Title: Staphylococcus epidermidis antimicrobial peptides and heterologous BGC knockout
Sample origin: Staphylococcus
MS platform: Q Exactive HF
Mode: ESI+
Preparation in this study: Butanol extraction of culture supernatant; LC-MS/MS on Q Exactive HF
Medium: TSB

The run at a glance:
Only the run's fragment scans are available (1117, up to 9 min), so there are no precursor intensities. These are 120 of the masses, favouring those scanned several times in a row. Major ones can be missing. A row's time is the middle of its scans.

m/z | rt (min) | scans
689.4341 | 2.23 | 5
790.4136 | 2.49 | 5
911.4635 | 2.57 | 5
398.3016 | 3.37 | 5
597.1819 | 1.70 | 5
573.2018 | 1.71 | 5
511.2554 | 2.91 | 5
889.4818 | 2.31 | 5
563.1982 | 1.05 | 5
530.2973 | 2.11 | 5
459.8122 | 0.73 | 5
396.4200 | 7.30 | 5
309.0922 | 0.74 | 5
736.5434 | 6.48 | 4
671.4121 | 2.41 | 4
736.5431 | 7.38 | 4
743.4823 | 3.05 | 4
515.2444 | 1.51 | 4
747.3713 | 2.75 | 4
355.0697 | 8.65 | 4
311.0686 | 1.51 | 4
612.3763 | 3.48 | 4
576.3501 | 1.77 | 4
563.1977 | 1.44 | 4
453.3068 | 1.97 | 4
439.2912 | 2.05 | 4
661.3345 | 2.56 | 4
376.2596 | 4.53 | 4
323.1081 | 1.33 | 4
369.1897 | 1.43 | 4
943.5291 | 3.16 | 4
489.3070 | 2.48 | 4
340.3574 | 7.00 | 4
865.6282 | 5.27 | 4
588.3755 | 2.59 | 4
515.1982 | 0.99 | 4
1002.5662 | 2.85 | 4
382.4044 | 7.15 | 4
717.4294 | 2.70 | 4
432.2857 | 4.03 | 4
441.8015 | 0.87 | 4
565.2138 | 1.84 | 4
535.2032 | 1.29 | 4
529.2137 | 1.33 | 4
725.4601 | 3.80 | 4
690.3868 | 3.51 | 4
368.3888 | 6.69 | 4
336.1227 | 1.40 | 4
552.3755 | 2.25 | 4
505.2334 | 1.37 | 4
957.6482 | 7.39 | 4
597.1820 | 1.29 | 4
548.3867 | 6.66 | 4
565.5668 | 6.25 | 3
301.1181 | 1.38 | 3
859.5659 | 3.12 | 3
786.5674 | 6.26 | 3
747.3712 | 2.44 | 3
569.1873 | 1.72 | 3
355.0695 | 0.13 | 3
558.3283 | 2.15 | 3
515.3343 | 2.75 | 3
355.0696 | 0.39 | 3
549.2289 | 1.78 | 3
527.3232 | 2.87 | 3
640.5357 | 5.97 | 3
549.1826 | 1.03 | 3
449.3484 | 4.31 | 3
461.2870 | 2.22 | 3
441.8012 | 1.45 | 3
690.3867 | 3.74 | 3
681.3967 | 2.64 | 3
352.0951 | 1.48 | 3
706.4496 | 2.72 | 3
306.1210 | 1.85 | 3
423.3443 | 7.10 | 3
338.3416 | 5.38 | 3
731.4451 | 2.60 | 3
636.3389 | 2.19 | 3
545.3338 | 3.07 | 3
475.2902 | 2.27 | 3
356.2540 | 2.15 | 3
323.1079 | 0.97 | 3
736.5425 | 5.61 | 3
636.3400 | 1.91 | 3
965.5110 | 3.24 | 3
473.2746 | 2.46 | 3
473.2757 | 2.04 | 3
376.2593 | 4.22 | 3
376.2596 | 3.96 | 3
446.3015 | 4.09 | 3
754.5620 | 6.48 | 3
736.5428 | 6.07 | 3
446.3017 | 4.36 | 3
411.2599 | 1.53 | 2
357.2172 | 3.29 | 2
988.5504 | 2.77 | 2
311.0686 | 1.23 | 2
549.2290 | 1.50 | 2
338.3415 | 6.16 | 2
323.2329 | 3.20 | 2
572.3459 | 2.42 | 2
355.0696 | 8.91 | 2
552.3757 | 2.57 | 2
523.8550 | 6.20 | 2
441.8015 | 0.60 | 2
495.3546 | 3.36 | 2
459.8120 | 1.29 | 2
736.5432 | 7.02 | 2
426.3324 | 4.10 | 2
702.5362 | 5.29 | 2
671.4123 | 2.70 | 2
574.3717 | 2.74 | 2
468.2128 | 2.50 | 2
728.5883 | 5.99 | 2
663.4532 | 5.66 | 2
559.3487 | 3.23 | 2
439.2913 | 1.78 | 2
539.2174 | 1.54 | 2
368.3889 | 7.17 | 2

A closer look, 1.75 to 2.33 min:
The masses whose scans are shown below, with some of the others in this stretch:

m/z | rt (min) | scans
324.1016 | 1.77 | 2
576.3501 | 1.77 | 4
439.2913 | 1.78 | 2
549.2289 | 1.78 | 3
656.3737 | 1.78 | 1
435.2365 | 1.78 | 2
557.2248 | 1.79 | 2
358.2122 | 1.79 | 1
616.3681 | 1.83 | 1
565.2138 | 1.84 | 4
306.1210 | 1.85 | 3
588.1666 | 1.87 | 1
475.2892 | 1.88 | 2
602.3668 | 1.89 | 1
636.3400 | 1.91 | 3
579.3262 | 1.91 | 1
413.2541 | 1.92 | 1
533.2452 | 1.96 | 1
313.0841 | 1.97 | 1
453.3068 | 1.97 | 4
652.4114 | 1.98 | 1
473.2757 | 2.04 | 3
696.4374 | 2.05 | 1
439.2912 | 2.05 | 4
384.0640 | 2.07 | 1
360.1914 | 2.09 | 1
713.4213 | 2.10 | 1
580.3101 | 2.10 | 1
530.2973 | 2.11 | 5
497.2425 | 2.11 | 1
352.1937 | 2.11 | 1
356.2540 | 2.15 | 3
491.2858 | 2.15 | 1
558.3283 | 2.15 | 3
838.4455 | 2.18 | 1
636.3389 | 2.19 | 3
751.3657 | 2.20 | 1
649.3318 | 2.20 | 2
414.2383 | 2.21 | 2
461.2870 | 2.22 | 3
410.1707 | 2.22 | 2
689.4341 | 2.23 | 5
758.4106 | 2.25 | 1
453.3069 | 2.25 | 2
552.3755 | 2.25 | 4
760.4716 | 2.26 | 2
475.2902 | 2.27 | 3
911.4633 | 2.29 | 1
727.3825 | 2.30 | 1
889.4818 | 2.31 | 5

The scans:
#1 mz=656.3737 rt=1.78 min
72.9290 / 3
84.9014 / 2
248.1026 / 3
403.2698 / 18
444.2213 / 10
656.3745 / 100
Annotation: Ranked ion formulas (unconfirmed): C28H60NNaO12P+, score 0.08.

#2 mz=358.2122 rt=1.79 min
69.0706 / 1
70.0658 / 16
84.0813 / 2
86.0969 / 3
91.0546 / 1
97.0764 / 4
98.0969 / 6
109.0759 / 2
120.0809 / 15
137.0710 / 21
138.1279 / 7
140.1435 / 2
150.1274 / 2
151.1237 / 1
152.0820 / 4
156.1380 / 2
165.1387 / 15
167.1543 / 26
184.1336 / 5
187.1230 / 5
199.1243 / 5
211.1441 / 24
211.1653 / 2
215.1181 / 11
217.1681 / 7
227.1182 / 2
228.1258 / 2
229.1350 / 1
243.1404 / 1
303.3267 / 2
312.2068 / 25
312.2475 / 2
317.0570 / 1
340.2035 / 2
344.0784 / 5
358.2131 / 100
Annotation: Best ion formula, uncertain: C20H28N3O3+.
Fragment ions:
69.0706 C5H9+
70.0658 C4H8N+
84.0813 C5H10N+
86.0969 C5H12N+
91.0546 C7H7+
97.0764 C5H9N2+
98.0969 C6H12N+
109.0759 C6H9N2+
120.0809 C8H10N+
137.0710 C7H9N2O+
138.1279 C9H16N+
140.1435 C9H18N+
150.1274 C10H16N+
151.1237 C9H15N2+
152.0820 C7H10N3O+
156.1380 C9H18NO+
165.1387 C10H17N2+ (loss of C10H11NO3)
167.1543 C10H19N2+ (loss of C10H9NO3)
184.1336 C10H18NO2+ (loss of C10H10N2O)
187.1230 C12H15N2+ (loss of C8H13NO3)
199.1243 C13H15N2+ (loss of C7H13NO3)
211.1441 C11H19N2O2+ (loss of C9H9NO)
215.1181 C13H15N2O+ (loss of C7H13NO2)
227.1182 C14H15N2O+ (loss of C6H13NO2)
229.1350 C14H17N2O+ (loss of C6H11NO2)
340.2035 C20H26N3O2+ (loss of H2O)
358.2131 C20H28N3O3+ precursor

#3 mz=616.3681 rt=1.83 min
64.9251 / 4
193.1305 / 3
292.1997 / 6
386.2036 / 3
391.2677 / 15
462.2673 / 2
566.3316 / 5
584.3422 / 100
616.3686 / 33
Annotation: Not annotated.

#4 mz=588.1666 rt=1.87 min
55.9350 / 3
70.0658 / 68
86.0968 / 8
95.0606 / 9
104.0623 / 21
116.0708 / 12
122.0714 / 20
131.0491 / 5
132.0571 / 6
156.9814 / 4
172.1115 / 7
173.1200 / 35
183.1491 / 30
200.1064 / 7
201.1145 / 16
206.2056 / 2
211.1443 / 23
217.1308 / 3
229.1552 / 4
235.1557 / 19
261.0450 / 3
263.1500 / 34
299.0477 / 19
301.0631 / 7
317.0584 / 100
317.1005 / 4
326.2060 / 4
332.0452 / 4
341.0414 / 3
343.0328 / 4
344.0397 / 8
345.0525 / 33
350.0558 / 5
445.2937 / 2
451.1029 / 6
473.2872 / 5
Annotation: Fragments with one fitting formula: 131.0491 C9H7O+, 122.0714 C6H8N3+, 116.0708 C5H10NO2+, 95.0606 C5H7N2+, 86.0968 C5H12N+, 70.0658 C4H8N+. Commonly read as 70.0658 (proline immonium), though other structures fit.

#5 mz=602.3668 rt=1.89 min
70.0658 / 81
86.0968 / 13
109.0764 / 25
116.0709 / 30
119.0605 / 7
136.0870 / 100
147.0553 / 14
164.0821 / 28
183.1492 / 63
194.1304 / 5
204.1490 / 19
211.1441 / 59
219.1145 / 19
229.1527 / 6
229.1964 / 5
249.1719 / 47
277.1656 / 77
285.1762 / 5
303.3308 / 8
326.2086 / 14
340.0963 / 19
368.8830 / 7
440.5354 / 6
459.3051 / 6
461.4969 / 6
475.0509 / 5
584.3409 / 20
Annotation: Fragments with one fitting formula: 147.0553 C8H7N2O+, 136.0870 C7H10N3+, 119.0605 C7H7N2+, 116.0709 C5H10NO2+, 109.0764 C6H9N2+, 86.0968 C5H12N+, 70.0658 C4H8N+. Commonly read as 70.0658 (proline immonium), though other structures fit.

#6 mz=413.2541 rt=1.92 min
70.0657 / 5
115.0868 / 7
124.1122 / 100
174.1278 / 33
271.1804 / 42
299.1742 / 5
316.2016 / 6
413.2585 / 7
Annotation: Fragments with one fitting formula: 174.1278 C12H16N+, 124.1122 C8H14N+, 115.0868 C5H11N2O+. Ranked ion formulas (unconfirmed): C23H33N4O3+, score 0.09.

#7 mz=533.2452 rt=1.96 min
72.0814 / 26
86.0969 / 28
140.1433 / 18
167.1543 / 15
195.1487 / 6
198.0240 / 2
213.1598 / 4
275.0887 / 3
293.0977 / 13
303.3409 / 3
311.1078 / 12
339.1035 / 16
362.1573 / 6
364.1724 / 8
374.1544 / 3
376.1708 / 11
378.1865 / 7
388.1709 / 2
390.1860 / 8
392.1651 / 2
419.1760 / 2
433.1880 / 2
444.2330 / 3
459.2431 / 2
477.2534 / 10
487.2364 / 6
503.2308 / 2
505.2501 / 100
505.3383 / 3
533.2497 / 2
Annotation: Fragments with one fitting formula: 167.1543 C10H19N2+, 140.1433 C9H18N+, 86.0969 C5H12N+, 72.0814 C4H10N+. Commonly read as 86.0969 (leucine or isoleucine immonium), though other structures fit.

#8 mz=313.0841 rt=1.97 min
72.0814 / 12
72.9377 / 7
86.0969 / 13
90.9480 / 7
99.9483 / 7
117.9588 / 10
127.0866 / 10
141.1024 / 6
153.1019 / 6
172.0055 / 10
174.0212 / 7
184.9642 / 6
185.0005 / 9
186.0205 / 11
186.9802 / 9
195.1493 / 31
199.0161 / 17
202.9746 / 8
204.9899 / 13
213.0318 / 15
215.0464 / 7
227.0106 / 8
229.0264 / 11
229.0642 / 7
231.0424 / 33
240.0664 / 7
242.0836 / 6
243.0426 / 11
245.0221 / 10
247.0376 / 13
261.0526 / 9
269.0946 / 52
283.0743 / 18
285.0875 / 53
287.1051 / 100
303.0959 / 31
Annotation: Neutral losses: CH2O to 283.0743, CO2 to 269.0946, C5H8 to 245.0221. Fragments with one fitting formula: 141.1024 C7H13N2O+, 127.0866 C6H11N2O+, 86.0969 C5H12N+, 72.0814 C4H10N+.

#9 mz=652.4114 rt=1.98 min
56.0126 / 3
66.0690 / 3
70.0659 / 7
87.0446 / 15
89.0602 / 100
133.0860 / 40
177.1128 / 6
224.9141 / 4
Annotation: [M+NH4]+ of C28H58O15, probably HO-PEG14-OH, OCCOCCOCCOCCOCCOCCOCCOCCOCCOCCOCCOCCOCCOCCO.
Fragment ions:
87.0446 C4H7O2+
89.0602 C4H9O2+ from *CCOCCO
133.0860 C6H13O3+ from *CCOCCOCCO
177.1128 C8H17O4+ from *CCOCCOCCOCCO
Structure candidates for C28H58O15 [M+NH4]+, most likely first:
HO-PEG14-OH, OCCOCCOCCOCCOCCOCCOCCOCCOCCOCCOCCOCCOCCOCCO (0.85)
none of these (0.15)

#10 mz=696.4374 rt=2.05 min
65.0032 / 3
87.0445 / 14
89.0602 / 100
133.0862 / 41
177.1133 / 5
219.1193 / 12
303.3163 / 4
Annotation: [M+NH4]+ of C30H62O16, probably HO-PEG15-OH, OCCOCCOCCOCCOCCOCCOCCOCCOCCOCCOCCOCCOCCOCCOCCO.
Fragment ions:
87.0445 C4H7O2+
89.0602 C4H9O2+ from *CCOCCO
133.0862 C6H13O3+ from *CCOCCOCCO
177.1133 C8H17O4+ from *CCOCCOCCOCCO
Structure candidates for C30H62O16 [M+NH4]+, most likely first:
HO-PEG15-OH, OCCOCCOCCOCCOCCOCCOCCOCCOCCOCCOCCOCCOCCOCCOCCO (0.88)
none of these (0.12)

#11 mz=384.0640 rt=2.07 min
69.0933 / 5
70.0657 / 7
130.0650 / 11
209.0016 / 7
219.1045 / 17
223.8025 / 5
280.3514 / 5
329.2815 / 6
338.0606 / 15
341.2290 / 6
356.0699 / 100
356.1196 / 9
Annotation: Neutral losses: CO to 356.0699, CH2O2 to 338.0606. Fragments with one fitting formula: 70.0657 C4H8N+. Ranked ion formulas (unconfirmed): C18H14N3O5S+, score 0.10.

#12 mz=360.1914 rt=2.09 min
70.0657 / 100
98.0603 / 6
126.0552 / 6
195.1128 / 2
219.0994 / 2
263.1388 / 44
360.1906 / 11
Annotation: Tentatively Pro-Pro-Phe, O=C(O)C(Cc1ccccc1)NC(=O)C1CCCN1C(=O)C1CCCN1 or a related isomer (C19H25N3O4, [M+H]+). Likely class: Polypeptides.
Fragment ions:
70.0657 C4H8N+
98.0603 C5H8NO+
126.0552 C6H8NO2+
263.1388 C14H19N2O3+ (loss of C5H7NO)
360.1906 C19H26N3O4+ precursor

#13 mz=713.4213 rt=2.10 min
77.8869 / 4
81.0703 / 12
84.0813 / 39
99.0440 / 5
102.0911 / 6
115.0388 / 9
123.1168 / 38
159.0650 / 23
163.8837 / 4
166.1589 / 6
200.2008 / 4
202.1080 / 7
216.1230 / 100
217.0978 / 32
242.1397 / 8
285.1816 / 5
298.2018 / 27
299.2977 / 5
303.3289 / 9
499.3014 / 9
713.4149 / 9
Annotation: Best ion formula, uncertain: C36H61N2O12+.
Fragment ions:
81.0703 C6H9+
84.0813 C5H10N+
99.0440 C5H7O2+
102.0911 C5H12NO+
115.0388 C5H7O3+
123.1168 C9H15+
159.0650 C7H11O4+
166.1589 C11H20N+
200.2008 C12H26NO+
202.1080 C9H16NO4+
216.1230 C10H18NO4+
217.0978 C12H13N2O2+
242.1397 C12H20NO4+
285.1816 C14H25N2O4+
298.2018 C16H28NO4+
499.3014 C25H43N2O8+

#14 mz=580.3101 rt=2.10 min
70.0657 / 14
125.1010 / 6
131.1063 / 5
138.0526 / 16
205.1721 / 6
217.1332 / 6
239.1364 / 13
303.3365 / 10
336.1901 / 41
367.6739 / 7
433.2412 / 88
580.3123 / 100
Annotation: Ion formula C29H43N5NaO6+; adduct and structure open.

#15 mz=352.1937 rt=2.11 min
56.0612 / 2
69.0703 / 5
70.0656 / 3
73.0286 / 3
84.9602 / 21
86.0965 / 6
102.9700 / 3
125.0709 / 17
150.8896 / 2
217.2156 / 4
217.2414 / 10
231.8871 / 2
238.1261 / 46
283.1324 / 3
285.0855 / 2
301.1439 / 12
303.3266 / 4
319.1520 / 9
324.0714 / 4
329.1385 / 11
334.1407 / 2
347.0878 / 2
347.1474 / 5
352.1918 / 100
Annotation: Fragments with one fitting formula: 125.0709 C6H9N2O+, 86.0965 C5H12N+, 73.0286 C3H5O2+, 70.0656 C4H8N+, 69.0703 C5H9+.

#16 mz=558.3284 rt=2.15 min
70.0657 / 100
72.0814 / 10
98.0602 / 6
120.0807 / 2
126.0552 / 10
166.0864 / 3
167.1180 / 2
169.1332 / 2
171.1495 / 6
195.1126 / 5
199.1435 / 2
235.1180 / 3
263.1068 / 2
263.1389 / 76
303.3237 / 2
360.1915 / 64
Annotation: [M+H]+ of C29H43N5O6; probably CC(C)C(N)C(=O)NC(C(=O)N1CCCC1C(=O)N1CCCC1C(=O)NC(Cc1ccccc1)C(=O)O)C(C)C or a near isomer. Likely class: Polypeptides.
Fragment ions:
70.0657 C4H8N+
72.0814 C4H10N+
98.0602 C5H8NO+
126.0552 C6H8NO2+
171.1495 C9H19N2O+
195.1126 C10H15N2O2+
263.1389 C14H19N2O3+

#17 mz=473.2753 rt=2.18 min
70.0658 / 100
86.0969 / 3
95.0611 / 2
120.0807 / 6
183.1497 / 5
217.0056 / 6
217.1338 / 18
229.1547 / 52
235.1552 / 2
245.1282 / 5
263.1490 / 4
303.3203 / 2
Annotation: Ion C25H37N4O5+, likely [M+H]+ of C25H36N4O5; structure open. Likely class: Polypeptides.
Fragment ions:
70.0658 C4H8N+
120.0807 C8H10N+
183.1497 C10H19N2O+
217.1338 C13H17N2O+
229.1547 C11H21N2O3+
245.1282 C14H17N2O2+
Structure candidates for C25H36N4O5 [M+H]+, most likely first:
CCC(C)C(NC(=O)C1CCCN1C(=O)C(Cc1ccccc1)NC(=O)C1CCCN1)C(=O)O (in silico) (0.16)
CC(C)CC(NC(=O)C1CCCN1C(=O)C(Cc1ccccc1)NC(=O)C1CCCN1)C(=O)O (in silico) (0.05)
none of these (0.79)

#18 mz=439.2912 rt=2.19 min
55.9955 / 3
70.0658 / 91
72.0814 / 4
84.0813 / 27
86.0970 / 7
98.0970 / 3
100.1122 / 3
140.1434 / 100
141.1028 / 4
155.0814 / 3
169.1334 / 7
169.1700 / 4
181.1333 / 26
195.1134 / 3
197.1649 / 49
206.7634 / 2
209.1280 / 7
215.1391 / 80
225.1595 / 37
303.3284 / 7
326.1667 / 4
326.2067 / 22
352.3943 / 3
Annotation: Ion C22H39N4O5+, likely [M+H]+ of C22H38N4O5; structure open. Likely class: Carboxylic acids and derivatives.
Fragment ions:
70.0658 C4H8N+
72.0814 C4H10N+
84.0813 C5H10N+
86.0970 C5H12N+
140.1434 C9H18N+
141.1028 C7H13N2O+
169.1334 C9H17N2O+
169.1700 C10H21N2+
181.1333 C10H17N2O+
197.1649 C11H21N2O+
209.1280 C11H17N2O2+
215.1391 C10H19N2O3+
225.1595 C12H21N2O2+

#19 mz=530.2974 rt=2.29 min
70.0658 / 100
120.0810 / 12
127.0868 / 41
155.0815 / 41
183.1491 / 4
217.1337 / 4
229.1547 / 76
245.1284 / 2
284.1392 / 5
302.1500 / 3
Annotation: Ion formula C27H40N5O6+; adduct and structure open. Likely class: Polypeptides.
Fragment ions:
70.0658 C4H8N+
120.0810 C8H10N+
127.0868 C6H11N2O+
155.0815 C7H11N2O2+
229.1547 C11H21N2O3+
284.1392 C16H18N3O2+

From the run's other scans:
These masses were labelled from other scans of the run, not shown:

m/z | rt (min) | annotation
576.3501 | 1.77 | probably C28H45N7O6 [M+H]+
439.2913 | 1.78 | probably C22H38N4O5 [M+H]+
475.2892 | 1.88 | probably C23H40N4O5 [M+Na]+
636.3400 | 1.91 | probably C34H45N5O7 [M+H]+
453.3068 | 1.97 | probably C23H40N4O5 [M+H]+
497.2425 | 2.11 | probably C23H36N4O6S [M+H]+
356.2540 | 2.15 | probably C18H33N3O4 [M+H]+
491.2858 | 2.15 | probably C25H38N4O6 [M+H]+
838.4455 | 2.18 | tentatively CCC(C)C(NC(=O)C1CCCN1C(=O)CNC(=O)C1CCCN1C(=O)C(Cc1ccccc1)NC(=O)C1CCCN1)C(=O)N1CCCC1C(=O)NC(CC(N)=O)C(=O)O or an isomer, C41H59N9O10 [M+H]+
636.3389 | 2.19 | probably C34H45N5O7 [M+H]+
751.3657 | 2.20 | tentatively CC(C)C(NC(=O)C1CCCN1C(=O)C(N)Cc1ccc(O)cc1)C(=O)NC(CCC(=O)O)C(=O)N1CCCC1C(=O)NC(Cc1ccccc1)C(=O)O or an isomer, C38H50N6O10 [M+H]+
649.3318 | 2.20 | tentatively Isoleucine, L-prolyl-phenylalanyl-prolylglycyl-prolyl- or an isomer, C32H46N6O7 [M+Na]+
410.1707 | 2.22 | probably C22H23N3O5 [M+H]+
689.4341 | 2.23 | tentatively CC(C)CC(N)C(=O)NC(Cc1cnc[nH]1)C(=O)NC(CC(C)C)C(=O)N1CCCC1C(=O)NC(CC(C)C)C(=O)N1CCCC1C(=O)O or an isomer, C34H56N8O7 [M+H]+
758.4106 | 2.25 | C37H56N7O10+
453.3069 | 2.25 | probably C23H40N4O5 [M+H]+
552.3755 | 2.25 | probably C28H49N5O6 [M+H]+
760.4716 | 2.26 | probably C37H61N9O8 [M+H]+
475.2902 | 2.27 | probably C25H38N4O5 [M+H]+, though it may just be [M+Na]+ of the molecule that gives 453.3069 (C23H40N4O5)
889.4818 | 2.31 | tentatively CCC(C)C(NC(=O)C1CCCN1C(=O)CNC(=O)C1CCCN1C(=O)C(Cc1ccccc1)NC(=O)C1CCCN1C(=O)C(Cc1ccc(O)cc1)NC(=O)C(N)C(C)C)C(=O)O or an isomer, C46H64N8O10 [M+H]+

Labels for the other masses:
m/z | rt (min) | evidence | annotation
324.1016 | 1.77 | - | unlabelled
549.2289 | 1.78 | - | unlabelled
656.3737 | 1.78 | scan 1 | unlabelled
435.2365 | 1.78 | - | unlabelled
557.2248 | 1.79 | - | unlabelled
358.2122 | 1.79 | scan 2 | tentatively C20H28N3O3+
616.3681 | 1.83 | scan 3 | unlabelled
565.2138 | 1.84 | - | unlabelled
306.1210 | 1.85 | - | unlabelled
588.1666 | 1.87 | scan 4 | unlabelled
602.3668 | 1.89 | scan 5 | unlabelled
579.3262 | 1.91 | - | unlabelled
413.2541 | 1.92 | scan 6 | unlabelled
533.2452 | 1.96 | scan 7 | unlabelled
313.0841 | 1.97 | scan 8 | unlabelled
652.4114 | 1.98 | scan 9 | likely HO-PEG14-OH, C28H58O15 [M+NH4]+, usually a lab contaminant
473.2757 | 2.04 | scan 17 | probably C25H36N4O5 [M+H]+
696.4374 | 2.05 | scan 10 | likely HO-PEG15-OH, C30H62O16 [M+NH4]+, usually a lab contaminant
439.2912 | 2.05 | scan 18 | probably C22H38N4O5 [M+H]+
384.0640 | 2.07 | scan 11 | unlabelled
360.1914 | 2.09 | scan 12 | tentatively Pro-Pro-Phe or an isomer, C19H25N3O4 [M+H]+
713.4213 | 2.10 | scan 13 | tentatively C36H61N2O12+
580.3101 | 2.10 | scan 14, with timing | probably [M+Na]+ of the molecule that gives 558.3283 (C29H43N5O6)
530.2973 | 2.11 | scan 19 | C27H40N5O6+
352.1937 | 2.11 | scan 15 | unlabelled
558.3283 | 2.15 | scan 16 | likely CC(C)C(N)C(=O)NC(C(=O)N1CCCC1C(=O)N1CCCC1C(=O)NC(Cc1ccccc1)C(=O)O)C(C)C or an isomer, C29H43N5O6 [M+H]+
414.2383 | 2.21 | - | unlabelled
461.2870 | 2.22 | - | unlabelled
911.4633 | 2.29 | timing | probably [M+Na]+ of the molecule that gives 889.4818 (C46H64N8O10)
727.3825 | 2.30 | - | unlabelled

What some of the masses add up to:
- At 2.15 min, 2 masses probably come from one molecule, likely CC(C)C(N)C(=O)NC(C(=O)N1CCCC1C(=O)N1CCCC1C(=O)NC(Cc1ccccc1)C(=O)O)C(C)C or an isomer (C29H43N5O6): 558.3283 [M+H]+ and 580.3101 [M+Na]+.
- At 2.31 min, 2 masses probably come from one molecule, tentatively CCC(C)C(NC(=O)C1CCCN1C(=O)CNC(=O)C1CCCN1C(=O)C(Cc1ccccc1)NC(=O)C1CCCN1C(=O)C(Cc1ccc(O)cc1)NC(=O)C(N)C(C)C)C(=O)O or an isomer (C46H64N8O10): 889.4818 [M+H]+ and 911.4633 [M+Na]+.